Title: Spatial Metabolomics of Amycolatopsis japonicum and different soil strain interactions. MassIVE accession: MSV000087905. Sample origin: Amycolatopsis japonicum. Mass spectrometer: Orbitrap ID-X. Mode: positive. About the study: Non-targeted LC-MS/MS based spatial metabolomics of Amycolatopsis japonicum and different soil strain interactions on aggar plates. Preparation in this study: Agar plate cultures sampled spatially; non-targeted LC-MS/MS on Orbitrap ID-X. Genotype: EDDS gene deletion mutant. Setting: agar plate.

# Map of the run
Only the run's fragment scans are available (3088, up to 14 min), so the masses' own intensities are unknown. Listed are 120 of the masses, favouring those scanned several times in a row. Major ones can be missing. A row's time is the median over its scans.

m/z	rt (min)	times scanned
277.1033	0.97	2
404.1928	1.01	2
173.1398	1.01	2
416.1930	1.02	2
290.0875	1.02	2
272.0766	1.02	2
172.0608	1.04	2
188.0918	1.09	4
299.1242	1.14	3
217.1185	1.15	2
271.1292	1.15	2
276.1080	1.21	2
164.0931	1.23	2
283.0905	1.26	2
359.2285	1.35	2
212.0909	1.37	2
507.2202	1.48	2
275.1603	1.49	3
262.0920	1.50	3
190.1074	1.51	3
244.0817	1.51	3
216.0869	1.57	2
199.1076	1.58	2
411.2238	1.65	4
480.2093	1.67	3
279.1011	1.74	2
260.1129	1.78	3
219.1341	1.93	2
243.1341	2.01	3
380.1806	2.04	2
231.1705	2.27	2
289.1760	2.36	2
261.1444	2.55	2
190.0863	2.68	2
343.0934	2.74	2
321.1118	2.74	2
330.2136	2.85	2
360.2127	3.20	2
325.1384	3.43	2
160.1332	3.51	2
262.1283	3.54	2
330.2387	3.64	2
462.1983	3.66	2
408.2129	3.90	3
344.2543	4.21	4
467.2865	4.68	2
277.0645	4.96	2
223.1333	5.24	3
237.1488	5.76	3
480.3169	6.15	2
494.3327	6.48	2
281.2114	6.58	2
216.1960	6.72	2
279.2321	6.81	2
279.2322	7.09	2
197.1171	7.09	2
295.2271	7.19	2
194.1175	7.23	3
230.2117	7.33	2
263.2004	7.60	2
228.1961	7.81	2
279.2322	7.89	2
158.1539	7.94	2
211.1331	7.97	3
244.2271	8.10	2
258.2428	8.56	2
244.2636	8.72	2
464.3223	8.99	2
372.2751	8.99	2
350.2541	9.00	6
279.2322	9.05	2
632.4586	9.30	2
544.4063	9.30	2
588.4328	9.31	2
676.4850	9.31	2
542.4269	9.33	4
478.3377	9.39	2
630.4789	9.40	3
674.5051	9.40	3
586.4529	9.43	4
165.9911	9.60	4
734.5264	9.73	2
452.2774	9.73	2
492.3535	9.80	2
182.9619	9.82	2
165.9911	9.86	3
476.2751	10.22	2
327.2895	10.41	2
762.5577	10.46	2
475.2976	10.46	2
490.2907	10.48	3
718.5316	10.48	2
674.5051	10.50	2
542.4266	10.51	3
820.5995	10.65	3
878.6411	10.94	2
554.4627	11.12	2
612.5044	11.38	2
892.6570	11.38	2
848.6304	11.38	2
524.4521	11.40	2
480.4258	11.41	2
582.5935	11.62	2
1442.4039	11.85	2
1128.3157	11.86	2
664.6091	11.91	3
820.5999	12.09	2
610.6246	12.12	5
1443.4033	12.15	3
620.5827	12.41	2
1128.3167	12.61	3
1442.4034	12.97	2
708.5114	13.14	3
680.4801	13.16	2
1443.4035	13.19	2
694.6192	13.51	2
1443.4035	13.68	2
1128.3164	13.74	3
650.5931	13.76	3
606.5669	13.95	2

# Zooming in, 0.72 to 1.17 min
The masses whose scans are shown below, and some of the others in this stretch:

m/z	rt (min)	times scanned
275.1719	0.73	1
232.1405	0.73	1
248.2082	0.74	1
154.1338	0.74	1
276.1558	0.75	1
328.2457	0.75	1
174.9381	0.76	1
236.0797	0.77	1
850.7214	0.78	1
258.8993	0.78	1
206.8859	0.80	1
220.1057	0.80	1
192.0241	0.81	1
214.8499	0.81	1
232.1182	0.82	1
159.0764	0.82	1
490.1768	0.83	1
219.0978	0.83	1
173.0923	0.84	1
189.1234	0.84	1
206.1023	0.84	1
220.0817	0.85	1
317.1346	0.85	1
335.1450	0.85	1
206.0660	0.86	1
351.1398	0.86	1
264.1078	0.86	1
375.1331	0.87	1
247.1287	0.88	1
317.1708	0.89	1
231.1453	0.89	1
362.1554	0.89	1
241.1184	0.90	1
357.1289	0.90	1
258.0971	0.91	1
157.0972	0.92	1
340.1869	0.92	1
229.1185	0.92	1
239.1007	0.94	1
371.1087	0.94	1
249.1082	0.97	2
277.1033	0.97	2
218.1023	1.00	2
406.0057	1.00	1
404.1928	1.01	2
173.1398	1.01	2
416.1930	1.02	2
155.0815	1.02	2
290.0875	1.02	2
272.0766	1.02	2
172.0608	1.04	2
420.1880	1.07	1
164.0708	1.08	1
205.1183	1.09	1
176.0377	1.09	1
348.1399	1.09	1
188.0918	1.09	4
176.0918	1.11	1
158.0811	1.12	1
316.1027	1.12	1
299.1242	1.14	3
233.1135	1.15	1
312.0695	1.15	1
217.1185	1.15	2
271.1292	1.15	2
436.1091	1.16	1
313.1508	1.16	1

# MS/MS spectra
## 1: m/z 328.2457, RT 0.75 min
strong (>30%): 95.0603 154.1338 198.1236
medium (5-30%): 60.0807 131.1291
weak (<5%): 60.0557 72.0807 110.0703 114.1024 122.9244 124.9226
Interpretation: Small ions: 154.1338 C8H16N3+, 131.1291 C5H15N4+, 95.0603 C5H7N2+, 60.0807 C3H10N+.

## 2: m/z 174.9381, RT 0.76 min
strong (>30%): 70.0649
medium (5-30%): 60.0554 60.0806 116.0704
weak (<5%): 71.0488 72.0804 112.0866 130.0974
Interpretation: No confident match or formula.

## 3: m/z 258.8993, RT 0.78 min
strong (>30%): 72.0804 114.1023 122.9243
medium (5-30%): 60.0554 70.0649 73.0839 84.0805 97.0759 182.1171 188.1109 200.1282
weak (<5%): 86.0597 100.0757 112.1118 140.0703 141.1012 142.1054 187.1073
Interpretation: Unassigned.

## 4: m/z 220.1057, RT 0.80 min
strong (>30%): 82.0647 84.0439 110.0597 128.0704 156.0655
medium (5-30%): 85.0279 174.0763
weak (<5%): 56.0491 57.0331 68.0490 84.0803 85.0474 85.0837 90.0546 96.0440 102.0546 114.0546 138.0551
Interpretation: Likely formula C9H15N3O2 ([M+Na]+, ion C9H15N3NaO2+). A better scan would help confirm this.
Peak assignments:
- m/z 174.0763 C8H11N2NaO+•
- m/z 128.0704 C6H10NO2+ (C3H5N2Na lost)
- m/z 110.0597 C6H8NO+
- m/z 85.0279 C4H5O2+
- m/z 84.0439 C4H6NO+
- m/z 82.0647 C5H8N+
Ranked candidates for C9H15N3O2 [M+Na]+:
- Hercynine, C[N+](C)(C)C(Cc1cnc[nH]1)C(=O)[O-] (0.31)
- 2-[ethyl(methyl)amino]-3-(1H-imidazol-5-yl)propanoic acid, CCN(C)C(Cc1cnc[nH]1)C(=O)O (0.09)
- other (0.60)

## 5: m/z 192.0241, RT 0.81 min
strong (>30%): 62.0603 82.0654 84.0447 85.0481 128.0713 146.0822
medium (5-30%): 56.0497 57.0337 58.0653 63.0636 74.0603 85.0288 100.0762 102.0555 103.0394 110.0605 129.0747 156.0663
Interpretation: No confident match or formula.

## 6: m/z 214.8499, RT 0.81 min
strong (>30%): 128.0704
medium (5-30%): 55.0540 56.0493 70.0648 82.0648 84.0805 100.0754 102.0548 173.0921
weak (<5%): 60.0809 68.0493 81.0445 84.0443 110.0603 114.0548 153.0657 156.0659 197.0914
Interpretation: No confident match or formula.

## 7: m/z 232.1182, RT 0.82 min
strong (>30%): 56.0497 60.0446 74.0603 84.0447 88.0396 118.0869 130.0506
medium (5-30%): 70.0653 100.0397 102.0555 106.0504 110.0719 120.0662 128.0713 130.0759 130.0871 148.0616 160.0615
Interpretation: Likely formula C10H17NO5 ([M+H]+, ion C10H18NO5+). Likely class: Carboxylic acids and derivatives.
Peak assignments:
- m/z 130.0506 C5H8NO3+
- m/z 128.0713 C6H10NO2+
- m/z 120.0662 C4H10NO3+
- m/z 118.0869 C5H12NO2+
- m/z 106.0504 C3H8NO3+
- m/z 102.0555 C4H8NO2+
- m/z 100.0397 C4H6NO2+
- m/z 88.0396 C3H6NO2+
- m/z 84.0447 C4H6NO+
- m/z 74.0603 C3H8NO+
- m/z 70.0653 C4H8N+
- m/z 60.0446 C2H6NO+
- m/z 56.0497 C3H6N+
Ranked candidates for C10H17NO5 [M+H]+:
- CC(C)CC(=O)NC(CCC(=O)O)C(=O)O (0.14)
- 2-(2-methylbutanoylamino)pentanedioic acid, CCC(C)C(=O)NC(CCC(=O)O)C(=O)O (0.10)
- other (0.76)

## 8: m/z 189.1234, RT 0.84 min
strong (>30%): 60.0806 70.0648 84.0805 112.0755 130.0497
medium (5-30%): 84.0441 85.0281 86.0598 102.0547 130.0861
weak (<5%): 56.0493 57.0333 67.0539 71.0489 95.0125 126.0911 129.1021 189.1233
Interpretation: Likely formula C8H16N2O3 ([M+H]+, ion C8H17N2O3+).
Peak assignments:
- m/z 189.1233 precursor
- m/z 130.0861 C6H12NO2+ (C2H5NO lost)
- m/z 130.0497 C5H8NO3+ (C3H9N lost)
- m/z 112.0755 C6H10NO+ (C2H7NO2 lost)
- m/z 102.0547 C4H8NO2+ (C4H9NO lost)
- m/z 86.0598 C4H8NO+
- m/z 85.0281 C4H5O2+
- m/z 84.0805 C5H10N+
- m/z 84.0441 C4H6NO+
- m/z 70.0648 C4H8N+
- m/z 60.0806 C3H10N+
Ranked candidates for C8H16N2O3 [M+H]+:
- N-alpha-acetyllysine, CC(=O)NC(CCCCN)C(=O)O (0.06)
- CC(=O)NCCCC(N)CC(=O)O (0.05)
- other (0.89)

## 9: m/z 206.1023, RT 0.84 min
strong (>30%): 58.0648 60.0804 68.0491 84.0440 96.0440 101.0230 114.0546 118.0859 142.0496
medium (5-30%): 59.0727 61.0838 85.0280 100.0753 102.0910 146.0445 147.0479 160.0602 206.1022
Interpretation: The ion is C8H16NO5+.
Peak assignments:
- m/z 206.1022 precursor
- m/z 160.0602 C6H10NO4+ (C2H6O lost)
- m/z 146.0445 C5H8NO4+ (C3H8O lost)
- m/z 142.0496 C6H8NO3+
- m/z 118.0859 C5H12NO2+ (C3H4O3 lost)
- m/z 114.0546 C5H8NO2+ (C3H8O3 lost)
- m/z 102.0910 C5H12NO+
- m/z 101.0230 C4H5O3+
- m/z 100.0753 C5H10NO+
- m/z 96.0440 C5H6NO+
- m/z 85.0280 C4H5O2+
- m/z 84.0440 C4H6NO+
- m/z 68.0491 C4H6N+
- m/z 60.0804 C3H10N+
- m/z 58.0648 C3H8N+

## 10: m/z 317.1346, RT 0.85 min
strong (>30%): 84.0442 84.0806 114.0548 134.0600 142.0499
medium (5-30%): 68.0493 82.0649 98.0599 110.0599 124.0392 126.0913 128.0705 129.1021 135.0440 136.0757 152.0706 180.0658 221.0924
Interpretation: Likely formula C13H20N2O7 ([M+H]+, ion C13H21N2O7+).
Peak assignments:
- m/z 221.0924 C11H13N2O3+
- m/z 180.0658 C9H10NO3+
- m/z 152.0706 C8H10NO2+
- m/z 142.0499 C6H8NO3+
- m/z 136.0757 C8H10NO+
- m/z 135.0440 C8H7O2+
- m/z 134.0600 C8H8NO+
- m/z 129.1021 C6H13N2O+
- m/z 128.0705 C6H10NO2+
- m/z 126.0913 C7H12NO+
- m/z 124.0392 C6H6NO2+
- m/z 114.0548 C5H8NO2+
- m/z 110.0599 C6H8NO+
- m/z 98.0599 C5H8NO+
- m/z 84.0806 C5H10N+
- m/z 84.0442 C4H6NO+
- m/z 82.0649 C5H8N+
- m/z 68.0493 C4H6N+

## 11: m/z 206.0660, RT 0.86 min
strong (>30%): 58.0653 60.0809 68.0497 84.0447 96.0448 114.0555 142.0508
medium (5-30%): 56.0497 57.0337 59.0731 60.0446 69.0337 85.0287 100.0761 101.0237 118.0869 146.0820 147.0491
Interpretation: Likely formula C7H11NO6 ([M+H]+, ion C7H12NO6+).
Peak assignments:
- m/z 118.0869 C5H12NO2+ (C2O4 lost)
- m/z 114.0555 C5H8NO2+ (C2H4O4 lost)
- m/z 101.0237 C4H5O3+
- m/z 100.0761 C5H10NO+
- m/z 96.0448 C5H6NO+
- m/z 85.0287 C4H5O2+
- m/z 84.0447 C4H6NO+
- m/z 69.0337 C4H5O+
- m/z 68.0497 C4H6N+
- m/z 60.0809 C3H10N+
- m/z 60.0446 C2H6NO+
- m/z 58.0653 C3H8N+
- m/z 57.0337 C3H5O+
- m/z 56.0497 C3H6N+
Ranked candidates for C7H11NO6 [M+H]+:
- 2-(carboxymethylamino)pentanedioic acid, O=C(O)CCC(NCC(=O)O)C(=O)O (0.49)
- other (0.51)

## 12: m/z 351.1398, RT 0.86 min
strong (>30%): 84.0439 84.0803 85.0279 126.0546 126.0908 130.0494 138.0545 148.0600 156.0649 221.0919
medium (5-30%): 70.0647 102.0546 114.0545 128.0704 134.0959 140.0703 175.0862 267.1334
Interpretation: Likely formula C13H22N2O9 ([M+H]+, ion C13H23N2O9+).
Peak assignments:
- m/z 221.0919 C11H13N2O3+
- m/z 175.0862 C10H11N2O+
- m/z 156.0649 C7H10NO3+
- m/z 148.0600 C5H10NO4+
- m/z 140.0703 C7H10NO2+
- m/z 138.0545 C7H8NO2+
- m/z 134.0959 C9H12N+
- m/z 130.0494 C5H8NO3+
- m/z 128.0704 C6H10NO2+
- m/z 126.0908 C7H12NO+
- m/z 126.0546 C6H8NO2+
- m/z 114.0545 C5H8NO2+
- m/z 102.0546 C4H8NO2+
- m/z 85.0279 C4H5O2+
- m/z 84.0803 C5H10N+
- m/z 84.0439 C4H6NO+
- m/z 70.0647 C4H8N+

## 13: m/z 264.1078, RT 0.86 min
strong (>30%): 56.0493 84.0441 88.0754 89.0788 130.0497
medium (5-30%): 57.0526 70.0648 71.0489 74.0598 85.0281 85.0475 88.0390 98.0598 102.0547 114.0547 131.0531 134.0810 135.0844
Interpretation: Likely formula C10H17NO7 ([M+H]+, ion C10H18NO7+). Likely class: Carboxylic acids and derivatives.
Peak assignments:
- m/z 134.0810 C5H12NO3+
- m/z 130.0497 C5H8NO3+
- m/z 114.0547 C5H8NO2+
- m/z 102.0547 C4H8NO2+
- m/z 98.0598 C5H8NO+
- m/z 88.0754 C4H10NO+
- m/z 88.0390 C3H6NO2+
- m/z 85.0281 C4H5O2+
- m/z 84.0441 C4H6NO+
- m/z 74.0598 C3H8NO+
- m/z 71.0489 C4H7O+
- m/z 70.0648 C4H8N+
- m/z 56.0493 C3H6N+

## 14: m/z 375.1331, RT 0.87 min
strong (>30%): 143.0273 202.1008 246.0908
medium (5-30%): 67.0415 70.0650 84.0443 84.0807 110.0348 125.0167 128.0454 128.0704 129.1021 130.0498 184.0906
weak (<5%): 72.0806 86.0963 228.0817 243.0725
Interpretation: Precursor loses C5H7NO3 to 246.0908. Small ions: 130.0498 C5H8NO3+, 129.1021 C6H13N2O+, 128.0704 C6H10NO2+, 110.0348 C4H4N3O+, 84.0807 C5H10N+, 84.0443 C4H6NO+, 70.0650 C4H8N+. Candidate ion formulas, none certain: C14H23N4O6S+, score 0.16.

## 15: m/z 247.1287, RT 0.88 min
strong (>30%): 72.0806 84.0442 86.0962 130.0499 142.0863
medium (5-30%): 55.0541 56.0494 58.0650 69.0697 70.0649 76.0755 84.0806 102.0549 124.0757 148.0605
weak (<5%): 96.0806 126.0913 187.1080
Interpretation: Likely formula C10H18N2O5 ([M+H]+, ion C10H19N2O5+). Likely class: Carboxylic acids and derivatives.
Peak assignments:
- m/z 148.0605 C5H10NO4+ (C5H9NO lost)
- m/z 142.0863 C7H12NO2+
- m/z 130.0499 C5H8NO3+
- m/z 126.0913 C7H12NO+
- m/z 124.0757 C7H10NO+
- m/z 102.0549 C4H8NO2+
- m/z 86.0962 C5H12N+
- m/z 84.0806 C5H10N+
- m/z 84.0442 C4H6NO+
- m/z 76.0755 C3H10NO+
- m/z 72.0806 C4H10N+
- m/z 70.0649 C4H8N+
- m/z 69.0697 C5H9+
- m/z 58.0650 C3H8N+
- m/z 56.0494 C3H6N+
- m/z 55.0541 C4H7+
Ranked candidates for C10H18N2O5 [M+H]+:
- gamma-glutamylvaline, CC(C)C(NC(=O)CCC(N)C(=O)O)C(=O)O (0.07)
- Val-Glu, CC(C)C(N)C(=O)NC(CCC(=O)O)C(=O)O (0.04)
- other (0.89)

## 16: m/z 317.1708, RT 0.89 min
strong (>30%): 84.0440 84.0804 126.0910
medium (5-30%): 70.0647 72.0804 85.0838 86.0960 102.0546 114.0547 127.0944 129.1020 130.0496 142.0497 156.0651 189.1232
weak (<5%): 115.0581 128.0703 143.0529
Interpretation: Likely formula C14H24N2O6 ([M+H]+, ion C14H25N2O6+).
Peak assignments:
- m/z 189.1232 C8H17N2O3+
- m/z 156.0651 C7H10NO3+
- m/z 142.0497 C6H8NO3+
- m/z 130.0496 C5H8NO3+
- m/z 129.1020 C6H13N2O+
- m/z 128.0703 C6H10NO2+
- m/z 126.0910 C7H12NO+
- m/z 114.0547 C5H8NO2+
- m/z 102.0546 C4H8NO2+
- m/z 86.0960 C5H12N+
- m/z 84.0804 C5H10N+
- m/z 84.0440 C4H6NO+
- m/z 72.0804 C4H10N+
- m/z 70.0647 C4H8N+

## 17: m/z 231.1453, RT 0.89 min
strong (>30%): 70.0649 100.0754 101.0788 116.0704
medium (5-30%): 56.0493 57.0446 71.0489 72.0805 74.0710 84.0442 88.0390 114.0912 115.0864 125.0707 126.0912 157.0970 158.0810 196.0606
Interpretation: Likely formula C9H18N4O3 ([M+H]+, ion C9H19N4O3+).
Peak assignments:
- m/z 158.0810 C7H12NO3+ (C2H7N3 lost)
- m/z 157.0970 C7H13N2O2+ (C2H6N2O lost)
- m/z 126.0912 C7H12NO+
- m/z 125.0707 C6H9N2O+
- m/z 116.0704 C5H10NO2+
- m/z 115.0864 C5H11N2O+
- m/z 114.0912 C6H12NO+
- m/z 100.0754 C5H10NO+
- m/z 88.0390 C3H6NO2+
- m/z 84.0442 C4H6NO+
- m/z 72.0805 C4H10N+
- m/z 71.0489 C4H7O+
- m/z 70.0649 C4H8N+
- m/z 57.0446 C2H5N2+
- m/z 56.0493 C3H6N+

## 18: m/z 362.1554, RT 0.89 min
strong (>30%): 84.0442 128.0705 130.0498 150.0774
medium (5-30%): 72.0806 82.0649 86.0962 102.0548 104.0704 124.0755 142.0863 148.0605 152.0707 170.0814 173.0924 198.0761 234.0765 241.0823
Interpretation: Tentative composition C14H24N3O8+. A better scan would help confirm this.
Peak assignments:
- m/z 241.0823 C10H13N2O5+
- m/z 234.0765 C12H12NO4+
- m/z 198.0761 C9H12NO4+
- m/z 173.0924 C7H13N2O3+
- m/z 170.0814 C8H12NO3+
- m/z 152.0707 C8H10NO2+
- m/z 148.0605 C5H10NO4+
- m/z 142.0863 C7H12NO2+
- m/z 130.0498 C5H8NO3+
- m/z 128.0705 C6H10NO2+
- m/z 124.0755 C7H10NO+
- m/z 104.0704 C4H10NO2+
- m/z 102.0548 C4H8NO2+
- m/z 86.0962 C5H12N+
- m/z 84.0442 C4H6NO+
- m/z 82.0649 C5H8N+
- m/z 72.0806 C4H10N+

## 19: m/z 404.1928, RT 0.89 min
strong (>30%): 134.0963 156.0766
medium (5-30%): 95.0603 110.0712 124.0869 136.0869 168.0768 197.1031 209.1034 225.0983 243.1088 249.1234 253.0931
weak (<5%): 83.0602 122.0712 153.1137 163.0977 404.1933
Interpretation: [M+H]+ of C19H25N5O5; a weak lead is CNC(Cc1ccccc1)C(=O)NC(CNC(Cc1c[nH]cn1)C(=O)O)C(=O)O or something close to it. Likely class: Carboxylic acids and derivatives.
Peak assignments:
- m/z 404.1933 precursor
- m/z 253.0931 C10H13N4O4+
- m/z 249.1234 C13H17N2O3+
- m/z 243.1088 C9H15N4O4+
- m/z 225.0983 C9H13N4O3+
- m/z 209.1034 C9H13N4O2+
- m/z 197.1031 C8H13N4O2+
- m/z 168.0768 C7H10N3O2+
- m/z 156.0766 C6H10N3O2+
- m/z 136.0869 C7H10N3+
- m/z 134.0963 C9H12N+
- m/z 124.0869 C6H10N3+
- m/z 110.0712 C5H8N3+
- m/z 95.0603 C5H7N2+

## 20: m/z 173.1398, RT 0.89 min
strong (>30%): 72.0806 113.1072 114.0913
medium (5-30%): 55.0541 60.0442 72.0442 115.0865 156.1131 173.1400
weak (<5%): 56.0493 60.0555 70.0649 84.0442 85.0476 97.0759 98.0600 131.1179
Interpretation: Likely Acetylagmatine, CC(=O)NCCCCNC(=N)N (C7H16N4O, [M+H]+). Likely class: Carboxylic acids and derivatives.
Peak assignments:
- m/z 173.1400 precursor
- m/z 156.1131 C7H14N3O+ (NH3 lost)
- m/z 115.0865 C5H11N2O+ (C2H6N2 lost)
- m/z 114.0913 C6H12NO+ (*CCCCNC(C)=O)
- m/z 113.1072 C6H13N2+ (CH4N2O lost)
- m/z 72.0806 C4H10N+
- m/z 72.0442 C3H6NO+
- m/z 60.0442 C2H6NO+
- m/z 55.0541 C4H7+
Ranked candidates for C7H16N4O [M+H]+:
- Acetylagmatine, CC(=O)NCCCCNC(=N)N (0.79)
- other (0.21)

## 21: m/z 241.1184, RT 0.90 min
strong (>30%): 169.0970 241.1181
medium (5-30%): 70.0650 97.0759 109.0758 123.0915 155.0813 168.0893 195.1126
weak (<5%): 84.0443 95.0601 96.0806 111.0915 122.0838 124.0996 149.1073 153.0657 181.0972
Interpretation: The ion is C11H17N2O4+.
Peak assignments:
- m/z 241.1181 precursor
- m/z 195.1126 C10H15N2O2+ (CH2O2 lost)
- m/z 181.0972 C9H13N2O2+ (C2H4O2 lost)
- m/z 169.0970 C8H13N2O2+ (C3H4O2 lost)
- m/z 168.0893 C8H12N2O2+•
- m/z 155.0813 C7H11N2O2+ (C4H6O2 lost)
- m/z 153.0657 C7H9N2O2+ (C4H8O2 lost)
- m/z 149.1073 C9H13N2+ (C2H4O4 lost)
- m/z 123.0915 C7H11N2+
- m/z 122.0838 C7H10N2+•
- m/z 111.0915 C6H11N2+
- m/z 109.0758 C6H9N2+
- m/z 97.0759 C5H9N2+
- m/z 96.0806 C6H10N+
- m/z 95.0601 C5H7N2+
- m/z 84.0443 C4H6NO+
- m/z 70.0650 C4H8N+

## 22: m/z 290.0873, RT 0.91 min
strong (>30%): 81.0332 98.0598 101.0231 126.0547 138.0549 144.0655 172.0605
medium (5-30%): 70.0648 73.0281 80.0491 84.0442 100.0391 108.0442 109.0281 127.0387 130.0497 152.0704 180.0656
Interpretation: Likely formula C11H15NO8 ([M+H]+, ion C11H16NO8+). Likely class: Carboxylic acids and derivatives.
Peak assignments:
- m/z 180.0656 C9H10NO3+
- m/z 172.0605 C7H10NO4+
- m/z 152.0704 C8H10NO2+
- m/z 144.0655 C6H10NO3+
- m/z 138.0549 C7H8NO2+
- m/z 130.0497 C5H8NO3+
- m/z 127.0387 C6H7O3+
- m/z 126.0547 C6H8NO2+
- m/z 109.0281 C6H5O2+
- m/z 108.0442 C6H6NO+
- m/z 101.0231 C4H5O3+
- m/z 100.0391 C4H6NO2+
- m/z 98.0598 C5H8NO+
- m/z 84.0442 C4H6NO+
- m/z 81.0332 C5H5O+
- m/z 80.0491 C5H6N+
- m/z 73.0281 C3H5O2+
- m/z 70.0648 C4H8N+
Ranked candidates for C11H15NO8 [M+H]+:
- 2-succinylamino-6-oxoheptanedioic acid, O=C(O)CCC(=O)NC(CCCC(=O)C(=O)O)C(=O)O (0.48)
- other (0.52)

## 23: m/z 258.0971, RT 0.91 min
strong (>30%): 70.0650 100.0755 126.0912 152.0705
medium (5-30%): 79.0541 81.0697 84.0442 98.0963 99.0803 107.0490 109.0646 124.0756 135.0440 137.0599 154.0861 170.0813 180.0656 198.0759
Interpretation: The ion is C11H16NO6+.
Peak assignments:
- m/z 198.0759 C9H12NO4+ (C2H4O2 lost)
- m/z 180.0656 C9H10NO3+ (C2H6O3 lost)
- m/z 170.0813 C8H12NO3+ (C3H4O3 lost)
- m/z 154.0861 C8H12NO2+
- m/z 152.0705 C8H10NO2+
- m/z 137.0599 C8H9O2+
- m/z 135.0440 C8H7O2+
- m/z 126.0912 C7H12NO+
- m/z 124.0756 C7H10NO+
- m/z 109.0646 C7H9O+
- m/z 107.0490 C7H7O+
- m/z 100.0755 C5H10NO+
- m/z 99.0803 C6H11O+
- m/z 98.0963 C6H12N+
- m/z 84.0442 C4H6NO+
- m/z 81.0697 C6H9+
- m/z 79.0541 C6H7+
- m/z 70.0650 C4H8N+

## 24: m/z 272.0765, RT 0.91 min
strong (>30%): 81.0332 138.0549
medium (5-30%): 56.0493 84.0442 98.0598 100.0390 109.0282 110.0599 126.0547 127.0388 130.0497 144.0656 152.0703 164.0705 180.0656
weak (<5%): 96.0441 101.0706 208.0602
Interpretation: Appears at about the same time as scan 22, and together they fit one molecule, C11H15NO8, as [M+H]+ there and [M+H-H2O]+ here. The ion is then C11H14NO7+.
Peak assignments:
- m/z 208.0602 C10H10NO4+ (CH2O2 + H2O lost)
- m/z 180.0656 C9H10NO3+ (C2H4O4 lost)
- m/z 164.0705 C9H10NO2+
- m/z 152.0703 C8H10NO2+
- m/z 144.0656 C6H10NO3+
- m/z 138.0549 C7H8NO2+
- m/z 130.0497 C5H8NO3+
- m/z 127.0388 C6H7O3+
- m/z 126.0547 C6H8NO2+
- m/z 110.0599 C6H8NO+
- m/z 109.0282 C6H5O2+
- m/z 100.0390 C4H6NO2+
- m/z 98.0598 C5H8NO+
- m/z 96.0441 C5H6NO+
- m/z 84.0442 C4H6NO+
- m/z 81.0332 C5H5O+
- m/z 56.0493 C3H6N+
Ranked candidates:
- 2-succinylamino-6-oxoheptanedioic acid, O=C(O)CCC(=O)NC(CCCC(=O)C(=O)O)C(=O)O as [M+H-H2O]+ (0.25)
- 2-(2,5-dioxopyrrolidin-1-yl)-6-oxoheptanedioic acid, O=C(O)C(=O)CCCC(C(=O)O)N1C(=O)CCC1=O as [M+H]+ (0.10)
- other (0.65)

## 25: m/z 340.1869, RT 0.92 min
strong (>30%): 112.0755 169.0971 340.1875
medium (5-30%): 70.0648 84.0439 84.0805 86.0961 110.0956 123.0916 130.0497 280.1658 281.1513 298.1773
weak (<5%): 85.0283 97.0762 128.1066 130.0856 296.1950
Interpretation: The ion is C16H26N3O5+.
Peak assignments:
- m/z 340.1875 precursor
- m/z 280.1658 C14H22N3O3+ (C2H4O2 lost)
- m/z 169.0971 C8H13N2O2+
- m/z 130.0856 C6H12NO2+
- m/z 130.0497 C5H8NO3+
- m/z 123.0916 C7H11N2+
- m/z 112.0755 C6H10NO+
- m/z 110.0956 C7H12N+
- m/z 97.0762 C5H9N2+
- m/z 86.0961 C5H12N+
- m/z 84.0805 C5H10N+
- m/z 84.0439 C4H6NO+
- m/z 70.0648 C4H8N+

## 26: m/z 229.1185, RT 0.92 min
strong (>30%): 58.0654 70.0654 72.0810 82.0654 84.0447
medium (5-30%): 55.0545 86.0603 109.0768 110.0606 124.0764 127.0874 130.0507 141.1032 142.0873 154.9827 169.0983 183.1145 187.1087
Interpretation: The ion is C10H17N2O4+.
Peak assignments:
- m/z 130.0507 C5H8NO3+ (C5H9NO lost)
- m/z 124.0764 C7H10NO+
- m/z 110.0606 C6H8NO+
- m/z 109.0768 C6H9N2+
- m/z 86.0603 C4H8NO+
- m/z 84.0447 C4H6NO+
- m/z 82.0654 C5H8N+
- m/z 72.0810 C4H10N+
- m/z 70.0654 C4H8N+
- m/z 58.0654 C3H8N+
- m/z 55.0545 C4H7+

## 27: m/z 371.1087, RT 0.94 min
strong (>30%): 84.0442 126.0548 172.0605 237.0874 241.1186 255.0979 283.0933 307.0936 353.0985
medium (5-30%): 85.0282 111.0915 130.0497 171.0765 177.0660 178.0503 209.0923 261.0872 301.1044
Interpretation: Likely formula C15H18N2O9 ([M+H]+, ion C15H19N2O9+).
Peak assignments:
- m/z 353.0985 C15H17N2O8+ (H2O lost)
- m/z 261.0872 C13H13N2O4+
- m/z 255.0979 C11H15N2O5+
- m/z 241.1186 C11H17N2O4+
- m/z 237.0874 C11H13N2O4+
- m/z 209.0923 C10H13N2O3+
- m/z 178.0503 C9H8NO3+
- m/z 177.0660 C9H9N2O2+
- m/z 172.0605 C7H10NO4+
- m/z 171.0765 C7H11N2O3+
- m/z 130.0497 C5H8NO3+
- m/z 126.0548 C6H8NO2+
- m/z 111.0915 C6H11N2+
- m/z 85.0282 C4H5O2+
- m/z 84.0442 C4H6NO+

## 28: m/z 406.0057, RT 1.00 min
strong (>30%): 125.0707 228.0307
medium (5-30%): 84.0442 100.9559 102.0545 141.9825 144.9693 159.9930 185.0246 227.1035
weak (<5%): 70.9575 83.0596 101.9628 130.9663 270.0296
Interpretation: Small ions: 125.0707 C6H9N2O+, 102.0545 C4H8NO2+, 84.0442 C4H6NO+.

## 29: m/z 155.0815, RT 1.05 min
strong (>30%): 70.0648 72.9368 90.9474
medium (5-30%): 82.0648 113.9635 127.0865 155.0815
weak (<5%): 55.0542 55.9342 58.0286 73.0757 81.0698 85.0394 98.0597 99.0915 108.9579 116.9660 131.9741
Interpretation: Tentative composition C7H11N2O2+. Much of the strong signal is not assigned to this ion.

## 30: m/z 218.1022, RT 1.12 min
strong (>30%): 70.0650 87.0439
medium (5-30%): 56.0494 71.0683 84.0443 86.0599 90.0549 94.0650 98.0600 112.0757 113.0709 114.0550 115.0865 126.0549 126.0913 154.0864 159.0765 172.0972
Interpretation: Likely formula C9H15NO5 ([M+H]+, ion C9H16NO5+).
Peak assignments:
- m/z 172.0972 C8H14NO3+ (CH2O2 lost)
- m/z 154.0864 C8H12NO2+ (CH2O2 + H2O lost)
- m/z 126.0913 C7H12NO+ (C2H4O4 lost)
- m/z 126.0549 C6H8NO2+ (C3H8O3 lost)
- m/z 114.0550 C5H8NO2+
- m/z 112.0757 C6H10NO+
- m/z 98.0600 C5H8NO+
- m/z 94.0650 C6H8N+
- m/z 90.0549 C3H8NO2+
- m/z 87.0439 C4H7O2+
- m/z 86.0599 C4H8NO+
- m/z 84.0443 C4H6NO+
- m/z 70.0650 C4H8N+
- m/z 56.0494 C3H6N+

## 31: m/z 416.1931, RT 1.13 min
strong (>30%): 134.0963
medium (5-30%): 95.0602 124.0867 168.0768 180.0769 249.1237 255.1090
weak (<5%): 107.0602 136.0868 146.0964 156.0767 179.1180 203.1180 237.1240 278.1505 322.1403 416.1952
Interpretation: Tentative composition C20H26N5O5+.
Peak assignments:
- m/z 416.1952 precursor
- m/z 255.1090 C10H15N4O4+
- m/z 249.1237 C13H17N2O3+
- m/z 180.0769 C8H10N3O2+
- m/z 179.1180 C10H15N2O+
- m/z 168.0768 C7H10N3O2+
- m/z 134.0963 C9H12N+
- m/z 124.0867 C6H10N3+
- m/z 95.0602 C5H7N2+

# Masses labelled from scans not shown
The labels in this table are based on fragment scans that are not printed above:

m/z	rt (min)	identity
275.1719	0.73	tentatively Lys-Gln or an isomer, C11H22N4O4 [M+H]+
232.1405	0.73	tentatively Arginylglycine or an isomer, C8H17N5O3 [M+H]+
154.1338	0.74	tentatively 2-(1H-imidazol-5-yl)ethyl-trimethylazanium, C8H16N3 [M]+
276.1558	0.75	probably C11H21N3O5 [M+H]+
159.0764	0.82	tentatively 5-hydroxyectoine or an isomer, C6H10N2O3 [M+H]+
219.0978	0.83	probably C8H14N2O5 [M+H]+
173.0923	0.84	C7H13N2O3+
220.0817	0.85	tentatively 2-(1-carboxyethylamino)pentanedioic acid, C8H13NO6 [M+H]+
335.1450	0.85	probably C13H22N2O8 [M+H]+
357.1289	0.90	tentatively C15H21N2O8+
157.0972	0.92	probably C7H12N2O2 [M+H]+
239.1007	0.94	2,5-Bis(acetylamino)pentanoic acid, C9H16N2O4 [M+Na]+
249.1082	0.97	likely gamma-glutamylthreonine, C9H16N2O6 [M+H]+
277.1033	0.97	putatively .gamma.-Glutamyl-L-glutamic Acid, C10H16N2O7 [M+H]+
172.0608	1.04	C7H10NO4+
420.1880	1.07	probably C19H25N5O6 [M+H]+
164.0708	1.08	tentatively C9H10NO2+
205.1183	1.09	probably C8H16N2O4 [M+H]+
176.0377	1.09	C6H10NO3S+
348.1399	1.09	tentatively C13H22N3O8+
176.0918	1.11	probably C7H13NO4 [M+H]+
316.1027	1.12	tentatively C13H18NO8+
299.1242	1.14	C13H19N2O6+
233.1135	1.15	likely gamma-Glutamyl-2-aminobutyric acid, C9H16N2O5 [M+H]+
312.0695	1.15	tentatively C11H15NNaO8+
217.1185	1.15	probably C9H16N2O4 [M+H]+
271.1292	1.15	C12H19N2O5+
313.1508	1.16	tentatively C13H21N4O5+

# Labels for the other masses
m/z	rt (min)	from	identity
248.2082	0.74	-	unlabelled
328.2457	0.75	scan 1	unlabelled
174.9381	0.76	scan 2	unlabelled
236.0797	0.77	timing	probably [M+K]+ of the molecule that gives 220.1057 (C9H15N3O2)
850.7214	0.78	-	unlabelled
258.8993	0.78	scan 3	unlabelled
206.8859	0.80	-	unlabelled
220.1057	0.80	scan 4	probably C9H15N3O2 [M+Na]+
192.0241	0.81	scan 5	unlabelled
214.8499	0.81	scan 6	unlabelled
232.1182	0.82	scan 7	probably C10H17NO5 [M+H]+
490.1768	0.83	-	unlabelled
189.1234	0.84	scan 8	probably C8H16N2O3 [M+H]+
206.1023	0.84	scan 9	C8H16NO5+
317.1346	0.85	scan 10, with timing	probably [M+H-H2O]+ of the molecule that gives 335.1450 (C13H22N2O8)
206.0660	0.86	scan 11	probably C7H11NO6 [M+H]+
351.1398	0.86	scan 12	probably C13H22N2O9 [M+H]+
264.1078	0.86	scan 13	probably C10H17NO7 [M+H]+
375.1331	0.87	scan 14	unlabelled
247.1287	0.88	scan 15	probably C10H18N2O5 [M+H]+
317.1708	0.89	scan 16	probably C14H24N2O6 [M+H]+
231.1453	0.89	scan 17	probably C9H18N4O3 [M+H]+
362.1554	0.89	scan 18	tentatively C14H24N3O8+
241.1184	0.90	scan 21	C11H17N2O4+
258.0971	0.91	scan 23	C11H16NO6+
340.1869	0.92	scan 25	C16H26N3O5+
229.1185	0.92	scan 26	C10H17N2O4+
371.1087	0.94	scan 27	probably C15H18N2O9 [M+H]+
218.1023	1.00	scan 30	probably C9H15NO5 [M+H]+
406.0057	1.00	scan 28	unlabelled
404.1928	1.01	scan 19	tentatively CNC(Cc1ccccc1)C(=O)NC(CNC(Cc1c[nH]cn1)C(=O)O)C(=O)O or an isomer, C19H25N5O5 [M+H]+
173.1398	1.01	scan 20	likely Acetylagmatine, C7H16N4O [M+H]+
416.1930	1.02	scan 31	tentatively C20H26N5O5+
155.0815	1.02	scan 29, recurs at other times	tentatively C7H11N2O2+ (the spectrum may be mixed) (perhaps background, or a peak's tail)
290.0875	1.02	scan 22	probably C11H15NO8 [M+H]+
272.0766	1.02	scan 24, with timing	probably [M+H-H2O]+ of the molecule that gives 290.0875 (C11H15NO8)
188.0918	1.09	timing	probably [M+H-NH3]+ of the molecule that gives 205.1183 (C8H16N2O4)
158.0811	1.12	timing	probably [M+H-H2O]+ of the molecule that gives 176.0918 (C7H13NO4)
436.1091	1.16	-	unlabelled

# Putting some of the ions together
- At 0.80 min, 2 masses probably come from one molecule, C9H15N3O2: 220.1057 [M+Na]+ and 236.0797 [M+K]+.
- At 0.85 min, 2 masses probably come from one molecule, C13H22N2O8: 335.1450 [M+H]+ and 317.1346 [M+H-H2O]+.
- At 1.02 min, 2 masses probably come from one molecule, C11H15NO8: 290.0875 [M+H]+ and 272.0766 [M+H-H2O]+.
- At 1.09 min, 2 masses probably come from one molecule, C8H16N2O4: 205.1183 [M+H]+ and 188.0918 [M+H-NH3]+.
- At 1.11 min, 2 masses probably come from one molecule, C7H13NO4: 176.0918 [M+H]+ and 158.0811 [M+H-H2O]+.